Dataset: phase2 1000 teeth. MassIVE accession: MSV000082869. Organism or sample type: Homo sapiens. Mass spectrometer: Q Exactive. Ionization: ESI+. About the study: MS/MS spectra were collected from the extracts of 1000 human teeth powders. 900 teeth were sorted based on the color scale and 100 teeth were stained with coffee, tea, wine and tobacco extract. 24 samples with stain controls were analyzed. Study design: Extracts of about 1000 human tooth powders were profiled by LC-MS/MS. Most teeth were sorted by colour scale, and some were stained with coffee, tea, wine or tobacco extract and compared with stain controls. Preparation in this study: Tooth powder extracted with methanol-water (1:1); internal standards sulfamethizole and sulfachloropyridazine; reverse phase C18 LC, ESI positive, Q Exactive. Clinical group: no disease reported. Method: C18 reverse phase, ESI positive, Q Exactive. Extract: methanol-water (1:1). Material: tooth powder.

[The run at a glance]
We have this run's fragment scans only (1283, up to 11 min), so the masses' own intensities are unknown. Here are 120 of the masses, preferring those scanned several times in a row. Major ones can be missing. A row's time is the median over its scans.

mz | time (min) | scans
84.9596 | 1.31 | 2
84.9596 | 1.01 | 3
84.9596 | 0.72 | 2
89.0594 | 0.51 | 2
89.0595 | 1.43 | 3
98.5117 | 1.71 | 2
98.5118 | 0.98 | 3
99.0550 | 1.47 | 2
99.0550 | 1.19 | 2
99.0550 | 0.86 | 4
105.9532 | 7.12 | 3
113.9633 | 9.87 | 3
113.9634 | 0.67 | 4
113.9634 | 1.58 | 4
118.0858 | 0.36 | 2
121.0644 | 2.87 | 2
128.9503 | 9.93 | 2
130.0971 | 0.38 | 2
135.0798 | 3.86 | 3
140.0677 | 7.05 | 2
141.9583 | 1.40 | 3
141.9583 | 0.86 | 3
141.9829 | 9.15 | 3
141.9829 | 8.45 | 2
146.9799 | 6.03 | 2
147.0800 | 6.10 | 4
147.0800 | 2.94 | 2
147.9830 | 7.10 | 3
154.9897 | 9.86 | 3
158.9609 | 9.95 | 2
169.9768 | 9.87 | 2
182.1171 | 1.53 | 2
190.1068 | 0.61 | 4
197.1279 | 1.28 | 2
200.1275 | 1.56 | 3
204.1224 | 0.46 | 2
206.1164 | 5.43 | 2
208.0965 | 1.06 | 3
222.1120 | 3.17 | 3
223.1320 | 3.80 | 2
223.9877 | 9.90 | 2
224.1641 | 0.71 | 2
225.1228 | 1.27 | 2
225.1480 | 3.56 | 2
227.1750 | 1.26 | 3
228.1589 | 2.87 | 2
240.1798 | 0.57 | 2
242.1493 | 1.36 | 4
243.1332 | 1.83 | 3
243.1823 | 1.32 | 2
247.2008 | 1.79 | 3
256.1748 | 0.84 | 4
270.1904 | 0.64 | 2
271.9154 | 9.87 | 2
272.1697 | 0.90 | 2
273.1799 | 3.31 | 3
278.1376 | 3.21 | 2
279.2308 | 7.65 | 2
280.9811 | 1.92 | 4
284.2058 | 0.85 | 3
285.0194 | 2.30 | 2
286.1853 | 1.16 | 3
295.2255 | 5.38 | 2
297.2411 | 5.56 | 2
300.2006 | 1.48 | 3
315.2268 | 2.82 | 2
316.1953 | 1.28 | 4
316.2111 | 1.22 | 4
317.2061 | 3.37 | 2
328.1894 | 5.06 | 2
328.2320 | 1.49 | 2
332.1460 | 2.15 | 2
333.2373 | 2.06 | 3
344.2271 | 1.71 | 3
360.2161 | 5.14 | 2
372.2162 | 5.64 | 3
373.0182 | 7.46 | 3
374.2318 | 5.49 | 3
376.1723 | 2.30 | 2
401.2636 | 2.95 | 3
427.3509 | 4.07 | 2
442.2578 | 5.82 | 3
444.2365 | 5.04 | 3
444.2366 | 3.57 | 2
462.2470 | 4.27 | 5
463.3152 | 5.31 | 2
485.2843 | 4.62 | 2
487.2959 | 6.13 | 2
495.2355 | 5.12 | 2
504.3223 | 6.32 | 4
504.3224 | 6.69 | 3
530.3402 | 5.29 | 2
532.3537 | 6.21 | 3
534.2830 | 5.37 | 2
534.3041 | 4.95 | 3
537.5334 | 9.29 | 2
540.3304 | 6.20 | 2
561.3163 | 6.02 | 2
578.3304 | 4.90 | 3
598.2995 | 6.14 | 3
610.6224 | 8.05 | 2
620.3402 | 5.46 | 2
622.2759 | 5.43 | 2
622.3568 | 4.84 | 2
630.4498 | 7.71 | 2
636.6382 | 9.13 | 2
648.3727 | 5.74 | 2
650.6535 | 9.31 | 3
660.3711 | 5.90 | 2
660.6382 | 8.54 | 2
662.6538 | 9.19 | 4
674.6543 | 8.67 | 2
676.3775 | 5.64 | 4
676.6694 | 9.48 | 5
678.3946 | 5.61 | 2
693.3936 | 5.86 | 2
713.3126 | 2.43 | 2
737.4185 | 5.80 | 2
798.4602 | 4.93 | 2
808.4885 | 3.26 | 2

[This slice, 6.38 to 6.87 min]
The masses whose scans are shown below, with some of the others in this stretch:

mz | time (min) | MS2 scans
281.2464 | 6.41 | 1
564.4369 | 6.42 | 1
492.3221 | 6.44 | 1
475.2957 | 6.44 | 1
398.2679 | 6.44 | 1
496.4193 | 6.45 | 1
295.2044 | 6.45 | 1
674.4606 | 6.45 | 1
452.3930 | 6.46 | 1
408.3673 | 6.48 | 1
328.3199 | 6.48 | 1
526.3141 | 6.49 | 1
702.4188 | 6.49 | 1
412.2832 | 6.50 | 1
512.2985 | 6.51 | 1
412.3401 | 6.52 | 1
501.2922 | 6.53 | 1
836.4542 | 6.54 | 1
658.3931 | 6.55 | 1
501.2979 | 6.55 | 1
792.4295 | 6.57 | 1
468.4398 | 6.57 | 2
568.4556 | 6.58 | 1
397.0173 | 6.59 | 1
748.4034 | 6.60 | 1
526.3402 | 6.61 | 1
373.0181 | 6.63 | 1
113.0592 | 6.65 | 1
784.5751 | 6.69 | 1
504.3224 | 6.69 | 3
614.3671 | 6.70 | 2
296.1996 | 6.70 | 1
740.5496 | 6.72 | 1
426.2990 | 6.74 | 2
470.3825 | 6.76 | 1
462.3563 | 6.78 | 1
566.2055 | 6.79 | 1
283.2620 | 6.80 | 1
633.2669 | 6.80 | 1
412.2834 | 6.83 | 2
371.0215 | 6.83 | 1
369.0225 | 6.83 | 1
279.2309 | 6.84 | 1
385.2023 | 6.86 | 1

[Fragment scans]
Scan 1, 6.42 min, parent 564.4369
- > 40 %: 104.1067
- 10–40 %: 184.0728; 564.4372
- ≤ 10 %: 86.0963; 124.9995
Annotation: C30H63NO6P+; most likely C30H62NO6P as [M+H]+. No structure assigned. Class: Glycerophospholipids.
Fragment ions: 86.0963: C5H12N+; 104.1067: C5H14NO+; 124.9995: C2H6O4P+; 184.0728: C5H15NO4P+; 564.4372: precursor

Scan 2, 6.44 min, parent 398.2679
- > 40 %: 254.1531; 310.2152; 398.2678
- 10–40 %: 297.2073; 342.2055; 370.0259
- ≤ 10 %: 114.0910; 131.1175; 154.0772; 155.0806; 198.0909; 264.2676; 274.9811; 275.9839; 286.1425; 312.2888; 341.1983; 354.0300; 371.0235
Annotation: C25H36NO3+; most likely C25H35NO3 as [M+H]+. No structure assigned.
Fragment ions: 114.0910: C6H12NO+; 198.0909: C13H12NO+; 254.1531: C17H20NO+; 297.2073: C20H27NO+•; 310.2152: C21H28NO+ (C4H8O2 lost); 342.2055: C21H28NO3+ (C4H8 lost); 398.2678: precursor

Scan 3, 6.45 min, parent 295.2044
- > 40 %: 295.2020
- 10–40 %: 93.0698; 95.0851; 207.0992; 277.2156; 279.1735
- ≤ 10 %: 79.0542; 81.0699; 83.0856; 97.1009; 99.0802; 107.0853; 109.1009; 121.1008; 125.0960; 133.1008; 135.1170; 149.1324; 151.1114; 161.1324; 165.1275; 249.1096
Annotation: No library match. Formula: undetermined. Fragments with one fitting formula: 165.1275 C11H17O+, 161.1324 C12H17+, 151.1114 C10H15O+, 149.1324 C11H17+, 135.1170 C10H15+, 133.1008 C10H13+, 125.0960 C8H13O+, 121.1008 C9H13+, 109.1009 C8H13+, 107.0853 C8H11+, 99.0802 C6H11O+, 97.1009 C7H13+, 95.0851 C7H11+, 93.0698 C7H9+, 83.0856 C6H11+, 81.0699 C6H9+, 79.0542 C6H7+.

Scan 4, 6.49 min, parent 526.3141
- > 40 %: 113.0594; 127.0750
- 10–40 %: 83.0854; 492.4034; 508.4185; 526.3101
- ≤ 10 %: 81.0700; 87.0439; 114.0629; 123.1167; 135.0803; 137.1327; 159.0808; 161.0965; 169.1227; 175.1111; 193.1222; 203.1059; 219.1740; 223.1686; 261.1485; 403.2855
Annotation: Tentative composition C31H44NO6+.
Fragment ions: 83.0854: C6H11+; 87.0439: C4H7O2+; 113.0594: C6H9O2+; 123.1167: C9H15+; 127.0750: C7H11O2+; 135.0803: C9H11O+; 169.1227: C10H17O2+; 175.1111: C12H15O+; 193.1222: C12H17O2+; 219.1740: C15H23O+; 223.1686: C14H23O2+; 261.1485: C16H21O3+; 526.3101: precursor

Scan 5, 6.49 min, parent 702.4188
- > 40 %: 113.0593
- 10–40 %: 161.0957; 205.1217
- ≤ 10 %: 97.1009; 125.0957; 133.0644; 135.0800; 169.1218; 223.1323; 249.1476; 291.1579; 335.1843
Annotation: Tentative composition C39H60NO10+.
Fragment ions: 97.1009: C7H13+; 113.0593: C6H9O2+; 135.0800: C9H11O+; 161.0957: C11H13O+; 169.1218: C10H17O2+; 205.1217: C13H17O2+; 291.1579: C17H23O4+

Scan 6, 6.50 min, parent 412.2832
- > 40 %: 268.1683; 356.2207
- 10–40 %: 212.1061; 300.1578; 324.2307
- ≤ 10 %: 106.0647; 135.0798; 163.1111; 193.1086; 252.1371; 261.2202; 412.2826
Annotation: C26H38NO3+; most likely C26H37NO3 as [M+H]+. No structure assigned.
Fragment ions: 135.0798: C9H11O+; 212.1061: C14H14NO+; 261.2202: C18H29O+; 268.1683: C18H22NO+; 300.1578: C18H22NO3+; 324.2307: C22H30NO+ (C4H8O2 lost); 356.2207: C22H30NO3+ (C4H8 lost); 412.2826: precursor

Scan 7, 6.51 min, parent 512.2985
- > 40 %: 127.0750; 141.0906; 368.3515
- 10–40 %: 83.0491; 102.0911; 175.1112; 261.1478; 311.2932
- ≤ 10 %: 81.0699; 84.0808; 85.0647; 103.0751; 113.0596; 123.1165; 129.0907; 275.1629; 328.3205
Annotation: C30H42NO6+; most likely C30H38O6 as [M+NH4]+. No structure assigned. Class: Benzene and substituted derivatives.
Fragment ions: 83.0491: C5H7O+; 85.0647: C5H9O+; 123.1165: C9H15+; 127.0750: C7H11O2+; 129.0907: C7H13O2+; 141.0906: C8H13O2+; 175.1112: C12H15O+; 261.1478: C16H21O3+; 275.1629: C17H23O3+

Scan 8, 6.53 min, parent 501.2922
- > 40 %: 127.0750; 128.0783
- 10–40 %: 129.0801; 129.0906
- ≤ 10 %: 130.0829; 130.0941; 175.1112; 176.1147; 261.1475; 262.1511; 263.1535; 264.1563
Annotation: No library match. Formula: undetermined. Fragments with one fitting formula: 129.0906 C7H13O2+, 127.0750 C7H11O2+.

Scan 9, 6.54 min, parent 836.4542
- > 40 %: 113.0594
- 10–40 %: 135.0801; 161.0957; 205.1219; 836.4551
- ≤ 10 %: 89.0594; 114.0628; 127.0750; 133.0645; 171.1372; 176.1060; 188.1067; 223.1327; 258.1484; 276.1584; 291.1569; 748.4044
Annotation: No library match. Formula: undetermined. Fragments with one fitting formula: 135.0801 C9H11O+, 113.0594 C6H9O2+.

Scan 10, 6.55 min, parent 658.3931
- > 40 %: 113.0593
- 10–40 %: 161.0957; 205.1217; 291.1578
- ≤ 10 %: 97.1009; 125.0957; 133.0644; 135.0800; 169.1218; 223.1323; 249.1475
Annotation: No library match. Formula candidates: C37H56NO9+, score 0.69. The first would be C37H52O9 as [M+NH4]+. If C37H56NO9+: fragment formulas: 291.1578 C17H23O4+, 223.1323 C13H19O3+, 205.1217 C13H17O2+, 169.1218 C10H17O2+, 161.0957 C11H13O+, 135.0800 C9H11O+, 113.0593 C6H9O2+, 97.1009 C7H13+.

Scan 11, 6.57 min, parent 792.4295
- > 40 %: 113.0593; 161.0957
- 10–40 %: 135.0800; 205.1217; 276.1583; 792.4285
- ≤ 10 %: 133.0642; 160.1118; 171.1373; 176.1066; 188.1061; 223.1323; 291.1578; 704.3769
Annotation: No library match. Formula: undetermined. Fragments with one fitting formula: 135.0800 C9H11O+, 113.0593 C6H9O2+.

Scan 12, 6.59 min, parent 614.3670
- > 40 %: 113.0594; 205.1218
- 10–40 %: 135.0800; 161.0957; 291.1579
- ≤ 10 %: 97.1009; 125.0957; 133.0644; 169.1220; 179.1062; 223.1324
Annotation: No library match. Formula candidates: C35H52NO8+, score 0.77. If C35H52NO8+: fragment formulas: 291.1579 C17H23O4+, 223.1324 C13H19O3+, 205.1218 C13H17O2+, 169.1220 C10H17O2+, 161.0957 C11H13O+, 135.0800 C9H11O+, 125.0957 C8H13O+, 113.0594 C6H9O2+, 97.1009 C7H13+.

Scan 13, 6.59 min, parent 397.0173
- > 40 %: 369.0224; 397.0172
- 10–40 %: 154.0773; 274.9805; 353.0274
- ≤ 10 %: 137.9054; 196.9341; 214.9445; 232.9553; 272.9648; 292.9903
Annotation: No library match. Formula candidates: C19H14BrN2O3+, score 0.19. Precursor loses CO to 369.0224, CO2 to 353.0274.

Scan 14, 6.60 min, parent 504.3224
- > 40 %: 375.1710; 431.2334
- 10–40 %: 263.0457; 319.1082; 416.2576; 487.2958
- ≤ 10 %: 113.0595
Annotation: Tentatively CC(C)(C)c1cc2c(c(C(C)(C)C)c1)OP(=O)(O)Oc1c(cc(C(C)(C)C)cc1C(C)(C)C)C2 (C29H43O4P, [M+NH4]+).
Fragment ions: 263.0457: C13H12O4P+; 319.1082: C17H20O4P+; 375.1710: C21H28O4P+; 431.2334: C25H36O4P+ (C4H11N lost); 487.2958: C29H44O4P+ (NH3 lost)
Ranked candidates for C29H43O4P [M+NH4]+: CC(C)(C)c1cc2c(c(C(C)(C)C)c1)OP(=O)(O)Oc1c(cc(C(C)(C)C)cc1C(C)(C)C)C2 62%; none of these 38%

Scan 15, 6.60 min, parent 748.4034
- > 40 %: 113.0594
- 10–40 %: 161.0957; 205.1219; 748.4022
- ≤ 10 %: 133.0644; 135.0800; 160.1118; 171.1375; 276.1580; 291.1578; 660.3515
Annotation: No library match. Formula candidates: C43H58NO10+, score 0.34. Fragments with one fitting formula: 171.1375 C10H19O2+, 135.0800 C9H11O+, 113.0594 C6H9O2+.

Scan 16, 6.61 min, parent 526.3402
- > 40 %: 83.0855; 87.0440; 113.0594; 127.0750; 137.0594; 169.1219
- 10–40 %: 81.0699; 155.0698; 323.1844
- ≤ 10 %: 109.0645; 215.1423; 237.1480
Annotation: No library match. Formula: undetermined. Fragments with one fitting formula: 169.1219 C10H17O2+, 155.0698 C8H11O3+, 127.0750 C7H11O2+, 113.0594 C6H9O2+, 109.0645 C7H9O+, 87.0440 C4H7O2+, 83.0855 C6H11+, 81.0699 C6H9+.

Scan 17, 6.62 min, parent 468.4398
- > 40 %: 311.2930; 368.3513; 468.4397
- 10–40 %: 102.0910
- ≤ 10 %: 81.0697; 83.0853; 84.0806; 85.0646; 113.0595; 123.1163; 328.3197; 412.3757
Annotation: Likely CCCCCCCCCCCCCCCCCC(=O)OCCN1C(C)(C)CC(O)CC1(C)C or a close isomer (C29H57NO3, [M+H]+). Class: Fatty Acyls.
Fragment ions: 81.0697: C6H9+; 84.0806: C5H10N+; 85.0646: C5H9O+; 102.0910: C5H12NO+; 123.1163: C9H15+; 311.2930: C20H39O2+; 328.3197: C20H42NO2+; 368.3513: C23H46NO2+; 468.4397: precursor

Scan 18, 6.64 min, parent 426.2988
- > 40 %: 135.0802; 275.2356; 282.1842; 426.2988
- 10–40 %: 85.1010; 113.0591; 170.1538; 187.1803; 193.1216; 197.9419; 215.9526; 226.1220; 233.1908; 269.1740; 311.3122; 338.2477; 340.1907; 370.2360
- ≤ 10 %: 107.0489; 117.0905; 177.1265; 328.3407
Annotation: Tentative composition C27H40NO3+. This scan alone may not settle the call.
Fragment ions: 85.1010: C6H13+; 107.0489: C7H7O+; 113.0591: C6H9O2+; 117.0905: C6H13O2+; 135.0802: C9H11O+; 170.1538: C10H20NO+; 177.1265: C12H17O+; 193.1216: C12H17O2+; 226.1220: C15H16NO+; 275.2356: C19H31O+; 282.1842: C19H24NO+; 338.2477: C23H32NO+ (C4H8O2 lost); 340.1907: C21H26NO3+ (C6H14 lost); 370.2360: C23H32NO3+ (C4H8 lost); 426.2988: precursor

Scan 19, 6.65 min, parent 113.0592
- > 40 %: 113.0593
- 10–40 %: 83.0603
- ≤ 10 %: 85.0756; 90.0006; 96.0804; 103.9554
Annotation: C6H9O2+; most likely C6H8O2 as [M+H]+. No structure assigned.

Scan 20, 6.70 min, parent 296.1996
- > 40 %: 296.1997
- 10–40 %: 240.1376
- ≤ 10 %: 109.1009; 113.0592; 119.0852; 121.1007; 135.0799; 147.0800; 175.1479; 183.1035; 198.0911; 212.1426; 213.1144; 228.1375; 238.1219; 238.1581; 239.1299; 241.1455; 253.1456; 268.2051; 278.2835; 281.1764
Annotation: Ion formula C20H26NO+; adduct and structure open.
Fragment ions: 109.1009: C8H13+; 119.0852: C9H11+; 121.1007: C9H13+; 135.0799: C9H11O+; 147.0800: C10H11O+; 175.1479: C13H19+; 183.1035: C13H13N+•; 198.0911: C13H12NO+ (C7H14 lost); 212.1426: C15H18N+ (C5H8O lost); 228.1375: C15H18NO+ (C5H8 lost); 238.1219: C16H16NO+ (C4H10 lost); 238.1581: C17H20N+ (C3H6O lost); 240.1376: C16H18NO+ (C4H8 lost); 253.1456: C17H19NO+•; 268.2051: C19H26N+ (CO lost); 296.1997: precursor

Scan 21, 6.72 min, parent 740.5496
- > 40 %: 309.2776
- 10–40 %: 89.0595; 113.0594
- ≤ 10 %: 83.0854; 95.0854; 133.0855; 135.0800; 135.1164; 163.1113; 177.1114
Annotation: C38H78NO12+; most likely C38H74O12 as [M+NH4]+. No structure assigned. Class: Fatty Acyls.
Fragment ions: 89.0595: C4H9O2+; 113.0594: C6H9O2+; 133.0855: C6H13O3+; 163.1113: C11H15O+; 309.2776: C20H37O2+
Ranked candidates for C38H74O12 [M+NH4]+: CCCCCCCCC=CCCCCCCCC(=O)OCCOCCOCCOCCOCCOCCOCCOCCOCCOCCO (in silico) 22%; none of these 78%

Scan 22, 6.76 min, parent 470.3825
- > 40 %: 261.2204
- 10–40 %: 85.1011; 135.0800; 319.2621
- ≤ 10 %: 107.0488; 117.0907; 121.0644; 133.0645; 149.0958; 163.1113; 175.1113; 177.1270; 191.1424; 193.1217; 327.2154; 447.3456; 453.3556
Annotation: Tentative composition C27H52NO5+. This scan alone may not settle the call. Some main peaks are unassigned, so the spectrum may be mixed.

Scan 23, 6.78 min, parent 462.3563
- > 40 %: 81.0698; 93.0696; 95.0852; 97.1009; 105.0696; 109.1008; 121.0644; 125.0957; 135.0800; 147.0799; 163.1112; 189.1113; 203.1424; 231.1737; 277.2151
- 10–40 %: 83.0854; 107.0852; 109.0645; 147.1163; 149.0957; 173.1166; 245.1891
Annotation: Formula C28H47NO4 ([M+H]+), rings plus double bonds: 6. No structure assigned.
Fragment ions: 81.0698: C6H9+; 83.0854: C6H11+; 93.0696: C7H9+; 95.0852: C7H11+; 97.1009: C7H13+; 105.0696: C8H9+; 107.0852: C8H11+; 109.0645: C7H9O+; 109.1008: C8H13+; 121.0644: C8H9O+; 125.0957: C8H13O+; 135.0800: C9H11O+; 147.0799: C10H11O+; 147.1163: C11H15+; 149.0957: C10H13O+; 163.1112: C11H15O+; 173.1166: C9H17O3+; 189.1113: C9H17O4+; 203.1424: C14H19O+; 231.1737: C16H23O+; 245.1891: C17H25O+; 277.2151: C18H29O2+

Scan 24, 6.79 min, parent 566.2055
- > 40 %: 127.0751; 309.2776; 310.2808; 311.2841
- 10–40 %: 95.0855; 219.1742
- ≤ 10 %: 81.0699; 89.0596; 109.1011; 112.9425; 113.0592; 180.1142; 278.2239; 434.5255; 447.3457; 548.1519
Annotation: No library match. Formula: undetermined. Fragments with one fitting formula: 127.0751 C7H11O2+, 95.0855 C7H11+, 81.0699 C6H9+.

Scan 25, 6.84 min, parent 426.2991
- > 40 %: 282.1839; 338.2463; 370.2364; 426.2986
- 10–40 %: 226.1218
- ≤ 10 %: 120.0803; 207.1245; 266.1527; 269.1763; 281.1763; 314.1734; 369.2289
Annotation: C27H40NO3+; most likely C27H39NO3 as [M+H]+. No structure assigned.
Fragment ions: 120.0803: C8H10N+; 226.1218: C15H16NO+; 282.1839: C19H24NO+; 314.1734: C19H24NO3+; 338.2463: C23H32NO+ (C4H8O2 lost); 370.2364: C23H32NO3+ (C4H8 lost); 426.2986: precursor

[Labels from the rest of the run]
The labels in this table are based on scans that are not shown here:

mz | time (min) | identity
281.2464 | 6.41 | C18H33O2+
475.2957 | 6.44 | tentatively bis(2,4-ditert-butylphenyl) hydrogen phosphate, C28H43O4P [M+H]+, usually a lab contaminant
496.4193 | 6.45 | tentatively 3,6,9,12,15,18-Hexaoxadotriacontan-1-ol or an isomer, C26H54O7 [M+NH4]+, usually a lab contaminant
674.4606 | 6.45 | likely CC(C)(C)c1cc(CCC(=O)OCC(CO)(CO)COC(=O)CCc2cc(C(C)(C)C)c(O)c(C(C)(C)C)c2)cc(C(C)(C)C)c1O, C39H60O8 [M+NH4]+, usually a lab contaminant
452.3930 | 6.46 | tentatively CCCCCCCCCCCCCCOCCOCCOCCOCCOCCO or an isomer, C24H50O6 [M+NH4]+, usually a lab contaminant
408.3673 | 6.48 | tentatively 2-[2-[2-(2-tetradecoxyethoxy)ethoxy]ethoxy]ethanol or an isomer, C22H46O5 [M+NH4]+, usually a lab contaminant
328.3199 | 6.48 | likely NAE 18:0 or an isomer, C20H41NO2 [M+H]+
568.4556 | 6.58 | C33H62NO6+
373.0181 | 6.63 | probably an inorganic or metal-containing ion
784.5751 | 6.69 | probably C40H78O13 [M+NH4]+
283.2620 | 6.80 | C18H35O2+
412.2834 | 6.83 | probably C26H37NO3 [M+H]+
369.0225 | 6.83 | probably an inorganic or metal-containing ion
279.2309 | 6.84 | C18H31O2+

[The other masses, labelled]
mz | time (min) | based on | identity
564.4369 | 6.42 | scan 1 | probably C30H62NO6P [M+H]+
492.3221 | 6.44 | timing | probably [M+NH4]+ of the molecule that gives 475.2957 (C28H43O4P), usually a lab contaminant
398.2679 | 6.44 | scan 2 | probably C25H35NO3 [M+H]+
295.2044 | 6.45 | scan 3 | unknown
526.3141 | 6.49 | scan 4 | tentatively C31H44NO6+
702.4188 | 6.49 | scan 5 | tentatively C39H60NO10+
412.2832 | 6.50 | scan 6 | probably C26H37NO3 [M+H]+
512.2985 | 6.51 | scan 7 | probably C30H38O6 [M+NH4]+
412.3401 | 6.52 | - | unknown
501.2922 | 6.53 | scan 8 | unknown
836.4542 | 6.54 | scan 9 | unknown
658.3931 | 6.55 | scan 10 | unknown
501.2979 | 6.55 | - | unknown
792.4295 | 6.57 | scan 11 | unknown
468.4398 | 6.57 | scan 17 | likely CCCCCCCCCCCCCCCCCC(=O)OCCN1C(C)(C)CC(O)CC1(C)C or an isomer, C29H57NO3 [M+H]+, usually a lab contaminant
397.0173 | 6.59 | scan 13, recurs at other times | unknown (perhaps background, or a peak's tail)
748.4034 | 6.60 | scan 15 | unknown
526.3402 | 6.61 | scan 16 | unknown
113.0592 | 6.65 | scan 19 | probably C6H8O2 [M+H]+
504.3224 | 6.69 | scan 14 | tentatively CC(C)(C)c1cc2c(c(C(C)(C)C)c1)OP(=O)(O)Oc1c(cc(C(C)(C)C)cc1C(C)(C)C)C2, C29H43O4P [M+NH4]+, usually a lab contaminant
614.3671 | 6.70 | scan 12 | unknown
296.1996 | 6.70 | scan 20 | C20H26NO+
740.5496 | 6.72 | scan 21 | probably C38H74O12 [M+NH4]+
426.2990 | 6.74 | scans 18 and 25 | probably C27H39NO3 [M+H]+
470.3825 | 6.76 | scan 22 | tentatively C27H52NO5+ (the spectrum may be mixed)
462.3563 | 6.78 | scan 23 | probably C28H47NO4 [M+H]+
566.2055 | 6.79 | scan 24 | unknown
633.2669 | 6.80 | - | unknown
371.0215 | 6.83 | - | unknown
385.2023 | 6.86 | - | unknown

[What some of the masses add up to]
- At 6.44 min, 2 masses probably come from one molecule, tentatively bis(2,4-ditert-butylphenyl) hydrogen phosphate (C28H43O4P), usually a lab contaminant: 475.2957 [M+H]+ and 492.3221 [M+NH4]+.